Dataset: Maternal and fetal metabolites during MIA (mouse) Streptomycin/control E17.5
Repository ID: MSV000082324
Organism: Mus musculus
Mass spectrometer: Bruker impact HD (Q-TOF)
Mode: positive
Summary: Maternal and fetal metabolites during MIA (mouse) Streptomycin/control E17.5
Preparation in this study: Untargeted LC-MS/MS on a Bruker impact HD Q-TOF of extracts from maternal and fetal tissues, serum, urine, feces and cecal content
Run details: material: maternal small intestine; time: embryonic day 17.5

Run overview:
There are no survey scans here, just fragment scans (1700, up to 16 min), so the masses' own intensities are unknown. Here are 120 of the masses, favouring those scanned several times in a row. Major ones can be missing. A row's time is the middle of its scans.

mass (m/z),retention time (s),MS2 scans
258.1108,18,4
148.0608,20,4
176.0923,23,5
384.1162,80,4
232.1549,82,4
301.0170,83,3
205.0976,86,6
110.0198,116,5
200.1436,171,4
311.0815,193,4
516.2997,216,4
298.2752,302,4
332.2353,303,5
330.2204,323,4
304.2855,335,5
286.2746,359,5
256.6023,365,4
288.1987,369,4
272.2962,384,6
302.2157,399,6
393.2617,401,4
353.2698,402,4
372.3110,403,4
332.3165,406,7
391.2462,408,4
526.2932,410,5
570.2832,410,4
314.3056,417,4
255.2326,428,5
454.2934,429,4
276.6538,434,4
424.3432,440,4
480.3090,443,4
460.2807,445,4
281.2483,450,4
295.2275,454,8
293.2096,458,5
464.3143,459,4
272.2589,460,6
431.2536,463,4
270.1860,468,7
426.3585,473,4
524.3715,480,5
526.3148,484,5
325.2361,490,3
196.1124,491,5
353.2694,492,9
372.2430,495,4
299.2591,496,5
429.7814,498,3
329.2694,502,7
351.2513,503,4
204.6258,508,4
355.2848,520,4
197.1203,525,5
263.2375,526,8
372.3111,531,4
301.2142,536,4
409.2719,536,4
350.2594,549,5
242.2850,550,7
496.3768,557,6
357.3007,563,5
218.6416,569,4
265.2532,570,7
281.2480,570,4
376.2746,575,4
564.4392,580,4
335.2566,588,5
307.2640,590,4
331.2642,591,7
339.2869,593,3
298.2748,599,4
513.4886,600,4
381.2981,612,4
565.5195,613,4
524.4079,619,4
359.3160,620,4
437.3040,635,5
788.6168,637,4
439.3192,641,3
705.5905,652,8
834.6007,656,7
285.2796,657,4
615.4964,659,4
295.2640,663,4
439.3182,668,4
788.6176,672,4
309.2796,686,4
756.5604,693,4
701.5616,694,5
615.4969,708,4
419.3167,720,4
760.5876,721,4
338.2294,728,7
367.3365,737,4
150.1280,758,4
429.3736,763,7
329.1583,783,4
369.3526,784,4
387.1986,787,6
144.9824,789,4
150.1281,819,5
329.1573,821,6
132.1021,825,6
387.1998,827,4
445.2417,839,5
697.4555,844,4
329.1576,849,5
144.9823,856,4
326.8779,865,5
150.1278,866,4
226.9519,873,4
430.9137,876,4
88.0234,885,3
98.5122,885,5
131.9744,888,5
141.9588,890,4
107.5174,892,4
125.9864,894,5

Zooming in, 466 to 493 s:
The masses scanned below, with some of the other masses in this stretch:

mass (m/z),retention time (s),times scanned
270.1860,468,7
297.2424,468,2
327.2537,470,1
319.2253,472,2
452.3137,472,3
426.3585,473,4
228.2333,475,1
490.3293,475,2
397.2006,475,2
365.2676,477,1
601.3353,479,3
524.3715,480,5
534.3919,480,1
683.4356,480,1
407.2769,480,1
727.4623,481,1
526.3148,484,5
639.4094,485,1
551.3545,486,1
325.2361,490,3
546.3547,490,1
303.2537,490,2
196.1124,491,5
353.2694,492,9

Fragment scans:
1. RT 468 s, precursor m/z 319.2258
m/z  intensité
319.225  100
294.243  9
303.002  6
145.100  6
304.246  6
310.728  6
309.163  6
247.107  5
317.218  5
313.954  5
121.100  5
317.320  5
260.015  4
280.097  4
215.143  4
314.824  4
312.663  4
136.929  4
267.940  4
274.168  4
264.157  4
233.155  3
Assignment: Composition C18H32NaO3+; not identified further. This ion alone may not settle the call.

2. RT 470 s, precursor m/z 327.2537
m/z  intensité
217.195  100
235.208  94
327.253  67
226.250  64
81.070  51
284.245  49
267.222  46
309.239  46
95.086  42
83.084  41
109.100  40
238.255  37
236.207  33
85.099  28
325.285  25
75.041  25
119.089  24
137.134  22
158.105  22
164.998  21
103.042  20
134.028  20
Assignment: Tentatively the lipid MG 16:2 (C19H34O4, [M+H]+). Much of the strong signal is not assigned to this ion.

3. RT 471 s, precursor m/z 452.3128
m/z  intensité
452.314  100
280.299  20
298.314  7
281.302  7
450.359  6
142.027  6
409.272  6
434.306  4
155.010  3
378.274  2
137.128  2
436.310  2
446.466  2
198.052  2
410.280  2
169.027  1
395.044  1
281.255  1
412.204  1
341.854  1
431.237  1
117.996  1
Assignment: Tentatively the lipid LPE O-17:1 (C22H46NO6P, [M+H]+).
Assigned peaks:
m/z 142.027 C2H9NO4P+
m/z 155.010 C3H8O5P+
m/z 169.027 C4H10O5P+
m/z 198.052 C5H13NO5P+
m/z 280.299 C19H38N+ (loss of C3H9O6P)
m/z 409.272 C20H42O6P+ (loss of C2H5N)
m/z 452.314 C22H47NO6P+ precursor

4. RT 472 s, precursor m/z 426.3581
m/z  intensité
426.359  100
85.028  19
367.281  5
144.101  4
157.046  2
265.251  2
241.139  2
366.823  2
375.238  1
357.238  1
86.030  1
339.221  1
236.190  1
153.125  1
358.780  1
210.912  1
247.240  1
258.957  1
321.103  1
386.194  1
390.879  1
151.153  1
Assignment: Composition C25H48NO4+; not identified further.
Assigned peaks:
m/z 85.028 C4H5O2+
m/z 426.359 C25H48NO4+ precursor

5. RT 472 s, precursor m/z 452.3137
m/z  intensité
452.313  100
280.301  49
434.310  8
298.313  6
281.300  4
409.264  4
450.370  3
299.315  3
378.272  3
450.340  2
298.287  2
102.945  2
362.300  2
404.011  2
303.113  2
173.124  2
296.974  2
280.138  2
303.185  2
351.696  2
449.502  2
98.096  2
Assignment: Tentatively the lipid LPE O-17:1 (C22H46NO6P, [M+H]+).
Assigned peaks:
m/z 280.301 C19H38N+ (loss of C3H9O6P)
m/z 452.313 C22H47NO6P+ precursor

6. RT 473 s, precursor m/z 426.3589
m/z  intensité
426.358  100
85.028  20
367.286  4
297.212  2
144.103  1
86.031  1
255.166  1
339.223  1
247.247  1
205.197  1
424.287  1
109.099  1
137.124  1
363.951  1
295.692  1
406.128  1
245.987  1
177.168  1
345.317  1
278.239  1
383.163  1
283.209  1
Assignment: CAR 18:1, C25H47NO4, [M+H]+; acylcarnitine by its class-specific fragments.
Assigned peaks:
m/z 85.028 C4H5O2+
m/z 426.358 C25H48NO4+ precursor

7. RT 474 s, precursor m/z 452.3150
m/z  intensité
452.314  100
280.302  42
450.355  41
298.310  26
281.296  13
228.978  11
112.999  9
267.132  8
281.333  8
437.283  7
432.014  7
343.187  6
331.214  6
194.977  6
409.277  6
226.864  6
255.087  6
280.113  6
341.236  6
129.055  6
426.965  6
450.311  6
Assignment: Composition C22H47NO6P+; not identified further. A better scan would help confirm this.

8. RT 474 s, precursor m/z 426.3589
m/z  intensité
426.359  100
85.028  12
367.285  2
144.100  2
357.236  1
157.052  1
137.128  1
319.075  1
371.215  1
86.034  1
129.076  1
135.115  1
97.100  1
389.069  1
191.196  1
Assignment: Composition C25H48NO4+; not identified further. A better scan would help confirm this.
Assigned peaks:
m/z 85.028 C4H5O2+
m/z 367.285 C22H39O4+ (loss of C3H9N)
m/z 426.359 C25H48NO4+ precursor

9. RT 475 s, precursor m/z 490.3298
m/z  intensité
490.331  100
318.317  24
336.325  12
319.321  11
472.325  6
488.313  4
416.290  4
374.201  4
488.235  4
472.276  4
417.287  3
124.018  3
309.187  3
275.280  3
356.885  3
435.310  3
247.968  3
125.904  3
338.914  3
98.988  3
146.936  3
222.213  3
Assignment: Tentatively the lipid LPE O-20:3 (C25H48NO6P, [M+H]+).

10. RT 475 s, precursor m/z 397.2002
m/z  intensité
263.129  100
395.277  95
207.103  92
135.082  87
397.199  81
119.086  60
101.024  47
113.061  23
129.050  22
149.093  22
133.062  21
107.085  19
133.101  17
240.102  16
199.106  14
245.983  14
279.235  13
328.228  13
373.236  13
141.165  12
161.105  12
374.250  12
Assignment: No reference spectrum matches. Formula: undetermined. Low-mass fragments fit 133.101 C10H13+, 119.086 C9H11+, 113.061 C6H9O2+, 101.024 C4H5O3+.

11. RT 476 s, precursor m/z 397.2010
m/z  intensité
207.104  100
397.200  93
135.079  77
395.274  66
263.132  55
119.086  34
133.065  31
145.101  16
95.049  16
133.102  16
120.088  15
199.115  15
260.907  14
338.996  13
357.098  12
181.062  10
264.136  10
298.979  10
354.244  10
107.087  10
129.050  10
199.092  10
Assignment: Ion formula probably C24H29O5+. This ion alone may not settle the call. Much of the strong signal is not assigned to this ion.

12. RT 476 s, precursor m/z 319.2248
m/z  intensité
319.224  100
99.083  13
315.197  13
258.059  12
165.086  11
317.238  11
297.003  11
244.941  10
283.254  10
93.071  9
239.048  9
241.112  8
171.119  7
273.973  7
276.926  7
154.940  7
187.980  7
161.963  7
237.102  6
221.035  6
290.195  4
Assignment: Composition C18H32NaO3+; not identified further. This ion alone may not settle the call.

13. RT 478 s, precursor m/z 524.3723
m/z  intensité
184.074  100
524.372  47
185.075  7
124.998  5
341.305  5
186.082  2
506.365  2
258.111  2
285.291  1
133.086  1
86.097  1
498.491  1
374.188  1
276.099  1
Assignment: Composition C26H55NO7P+; not identified further. Likely class: Glycerophospholipids.
Assigned peaks:
m/z 184.074 C5H15NO4P+
m/z 341.305 C21H41O3+ (loss of C5H14NO4P)
m/z 524.372 C26H55NO7P+ precursor

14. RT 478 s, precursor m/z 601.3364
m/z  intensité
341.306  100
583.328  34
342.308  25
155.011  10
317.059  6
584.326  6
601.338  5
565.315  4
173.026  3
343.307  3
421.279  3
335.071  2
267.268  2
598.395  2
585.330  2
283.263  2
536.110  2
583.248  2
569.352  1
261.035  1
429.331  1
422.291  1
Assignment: Probably LPI 18:0, C27H53O12P, as [M+H]+. A better scan would help confirm this.
Assigned peaks:
m/z 155.011 C3H8O5P+
m/z 341.306 C21H41O3+
m/z 601.338 C27H54O12P+ precursor

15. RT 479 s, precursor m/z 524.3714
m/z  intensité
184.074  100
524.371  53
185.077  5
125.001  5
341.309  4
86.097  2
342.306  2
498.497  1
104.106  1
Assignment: Composition C26H55NO7P+; not identified further.
Assigned peaks:
m/z 125.001 C2H6O4P+
m/z 184.074 C5H15NO4P+
m/z 524.371 C26H55NO7P+ precursor

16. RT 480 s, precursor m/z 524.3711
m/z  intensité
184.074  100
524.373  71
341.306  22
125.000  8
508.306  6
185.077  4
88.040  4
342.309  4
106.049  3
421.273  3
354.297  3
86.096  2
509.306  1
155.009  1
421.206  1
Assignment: Composition C26H55NO7P+; not identified further.
Assigned peaks:
m/z 88.040 C3H6NO2+
m/z 125.000 C2H6O4P+
m/z 184.074 C5H15NO4P+
m/z 341.306 C21H41O3+ (loss of C5H14NO4P)
m/z 524.373 C26H55NO7P+ precursor

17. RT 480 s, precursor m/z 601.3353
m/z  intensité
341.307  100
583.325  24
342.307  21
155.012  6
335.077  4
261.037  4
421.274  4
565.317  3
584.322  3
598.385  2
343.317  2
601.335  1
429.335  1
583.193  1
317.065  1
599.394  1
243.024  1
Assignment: Probably LPI 18:0, C27H53O12P, as [M+H]+. A better scan would help confirm this.
Assigned peaks:
m/z 341.307 C21H41O3+
m/z 583.325 C27H52O11P+ (loss of H2O)
m/z 601.335 C27H54O12P+ precursor

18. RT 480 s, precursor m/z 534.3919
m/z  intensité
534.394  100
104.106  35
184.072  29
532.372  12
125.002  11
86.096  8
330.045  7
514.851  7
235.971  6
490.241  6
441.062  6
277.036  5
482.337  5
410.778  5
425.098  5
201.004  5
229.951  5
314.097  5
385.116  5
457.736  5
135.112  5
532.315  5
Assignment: Ion formula probably C28H57NO6P+.

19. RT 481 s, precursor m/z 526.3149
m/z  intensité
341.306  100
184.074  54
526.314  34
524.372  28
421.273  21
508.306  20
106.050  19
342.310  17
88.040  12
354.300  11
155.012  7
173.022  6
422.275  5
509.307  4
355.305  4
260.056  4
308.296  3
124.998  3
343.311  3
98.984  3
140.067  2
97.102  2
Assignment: [M+H]+ of LPS 18:0, C24H48NO9P.
Assigned peaks:
m/z 88.040 C3H6NO2+
m/z 106.050 C3H8NO3+
m/z 173.022 C3H10O6P+
m/z 184.074 C5H15NO4P+
m/z 341.306 C21H41O3+ (loss of C3H8NO6P)
m/z 354.300 C21H40NO3+ (loss of C3H9O6P)
m/z 421.273 C21H42O6P+ (loss of C3H7NO3)
m/z 508.306 C24H47NO8P+ (loss of H2O)
m/z 526.314 C24H49NO9P+ precursor

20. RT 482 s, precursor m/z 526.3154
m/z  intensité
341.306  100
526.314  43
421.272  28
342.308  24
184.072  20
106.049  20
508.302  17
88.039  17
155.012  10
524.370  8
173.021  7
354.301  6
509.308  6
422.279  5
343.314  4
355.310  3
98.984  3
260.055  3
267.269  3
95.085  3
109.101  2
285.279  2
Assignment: Probably LPS 18:0, C24H48NO9P, as [M+H]+.
Assigned peaks:
m/z 88.039 C3H6NO2+
m/z 155.012 C3H8O5P+
m/z 173.021 C3H10O6P+
m/z 341.306 C21H41O3+ (loss of C3H8NO6P)
m/z 354.301 C21H40NO3+ (loss of C3H9O6P)
m/z 421.272 C21H42O6P+ (loss of C3H7NO3)
m/z 508.302 C24H47NO8P+ (loss of H2O)
m/z 526.314 C24H49NO9P+ precursor

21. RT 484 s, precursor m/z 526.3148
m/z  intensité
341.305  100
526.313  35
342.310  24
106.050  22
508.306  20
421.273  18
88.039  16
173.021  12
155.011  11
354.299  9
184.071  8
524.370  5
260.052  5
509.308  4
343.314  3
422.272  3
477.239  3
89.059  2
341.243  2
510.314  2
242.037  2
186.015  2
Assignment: [M+H]+ of LPS 18:0, C24H48NO9P.
Assigned peaks:
m/z 88.039 C3H6NO2+
m/z 106.050 C3H8NO3+
m/z 155.011 C3H8O5P+
m/z 173.021 C3H10O6P+
m/z 341.305 C21H41O3+ (loss of C3H8NO6P)
m/z 354.299 C21H40NO3+ (loss of C3H9O6P)
m/z 421.273 C21H42O6P+ (loss of C3H7NO3)
m/z 508.306 C24H47NO8P+ (loss of H2O)
m/z 526.313 C24H49NO9P+ precursor

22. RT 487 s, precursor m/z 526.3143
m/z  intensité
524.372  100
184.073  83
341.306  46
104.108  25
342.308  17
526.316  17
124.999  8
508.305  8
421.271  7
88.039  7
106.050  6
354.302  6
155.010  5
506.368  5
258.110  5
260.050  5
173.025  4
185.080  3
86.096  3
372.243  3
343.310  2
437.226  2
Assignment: Composition C24H49NO9P+; not identified further. Likely class: Glycerophospholipids.
Assigned peaks:
m/z 88.039 C3H6NO2+
m/z 104.108 C5H14NO+
m/z 106.050 C3H8NO3+
m/z 155.010 C3H8O5P+
m/z 184.073 C5H15NO4P+
m/z 258.110 C8H21NO6P+
m/z 341.306 C21H41O3+ (loss of C3H8NO6P)
m/z 354.302 C21H40NO3+ (loss of C3H9O6P)
m/z 421.271 C21H42O6P+ (loss of C3H7NO3)
m/z 508.305 C24H47NO8P+ (loss of H2O)
m/z 526.316 C24H49NO9P+ precursor

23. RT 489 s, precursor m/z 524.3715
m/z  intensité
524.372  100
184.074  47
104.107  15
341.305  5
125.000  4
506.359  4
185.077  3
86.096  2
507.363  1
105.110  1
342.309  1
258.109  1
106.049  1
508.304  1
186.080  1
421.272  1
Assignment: Lipid: LPC 18:0 (C26H54NO7P, [M+H]+). Branching and the place of the chain on the backbone are not determined.
Assigned peaks:
m/z 104.107 C5H14NO+
m/z 125.000 C2H6O4P+
m/z 184.074 C5H15NO4P+
m/z 341.305 C21H41O3+ (loss of C5H14NO4P)
m/z 524.372 C26H55NO7P+ precursor

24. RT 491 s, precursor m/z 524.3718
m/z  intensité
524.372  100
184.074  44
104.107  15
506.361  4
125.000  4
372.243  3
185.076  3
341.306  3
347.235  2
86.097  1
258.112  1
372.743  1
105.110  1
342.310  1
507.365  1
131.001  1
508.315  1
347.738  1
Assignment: [M+H]+ of LPC 18:0, C26H54NO7P (rule-based lipid annotation).
Assigned peaks:
m/z 104.107 C5H14NO+
m/z 125.000 C2H6O4P+
m/z 184.074 C5H15NO4P+
m/z 341.306 C21H41O3+ (loss of C5H14NO4P)
m/z 347.235 C18H36O4P+ (loss of C8H19NO3)
m/z 506.361 C26H53NO6P+ (loss of H2O)
m/z 524.372 C26H55NO7P+ precursor

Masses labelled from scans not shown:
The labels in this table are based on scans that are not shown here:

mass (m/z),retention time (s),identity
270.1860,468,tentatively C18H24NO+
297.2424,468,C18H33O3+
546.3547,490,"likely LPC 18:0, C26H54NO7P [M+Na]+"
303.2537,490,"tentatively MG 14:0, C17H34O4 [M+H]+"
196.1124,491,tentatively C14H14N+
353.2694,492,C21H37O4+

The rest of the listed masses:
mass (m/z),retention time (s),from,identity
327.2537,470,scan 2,"tentatively MG 16:2, C19H34O4 [M+H]+ (the spectrum may be mixed)"
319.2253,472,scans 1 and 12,probably C18H32NaO3+
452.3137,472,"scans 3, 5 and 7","tentatively LPE O-17:1, C22H46NO6P [M+H]+"
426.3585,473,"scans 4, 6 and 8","CAR 18:1, C25H47NO4 [M+H]+"
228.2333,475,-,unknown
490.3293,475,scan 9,"tentatively LPE O-20:3, C25H48NO6P [M+H]+"
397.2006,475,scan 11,tentatively C24H29O5+ (the spectrum may be mixed)
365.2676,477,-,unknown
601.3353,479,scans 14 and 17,"likely LPI 18:0, C27H53O12P [M+H]+"
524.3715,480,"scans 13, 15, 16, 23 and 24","LPC 18:0, C26H54NO7P [M+H]+"
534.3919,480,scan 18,tentatively C28H57NO6P+
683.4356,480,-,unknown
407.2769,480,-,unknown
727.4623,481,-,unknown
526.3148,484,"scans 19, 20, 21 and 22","LPS 18:0, C24H48NO9P [M+H]+"
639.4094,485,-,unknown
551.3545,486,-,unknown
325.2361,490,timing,probably [M+Na]+ of the molecule that gives 303.2537 (tentatively MG 14:0)

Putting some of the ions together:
- At 490 s, 2 masses probably come from one molecule, tentatively MG 14:0 (C17H34O4): 303.2537 [M+H]+ and 325.2361 [M+Na]+.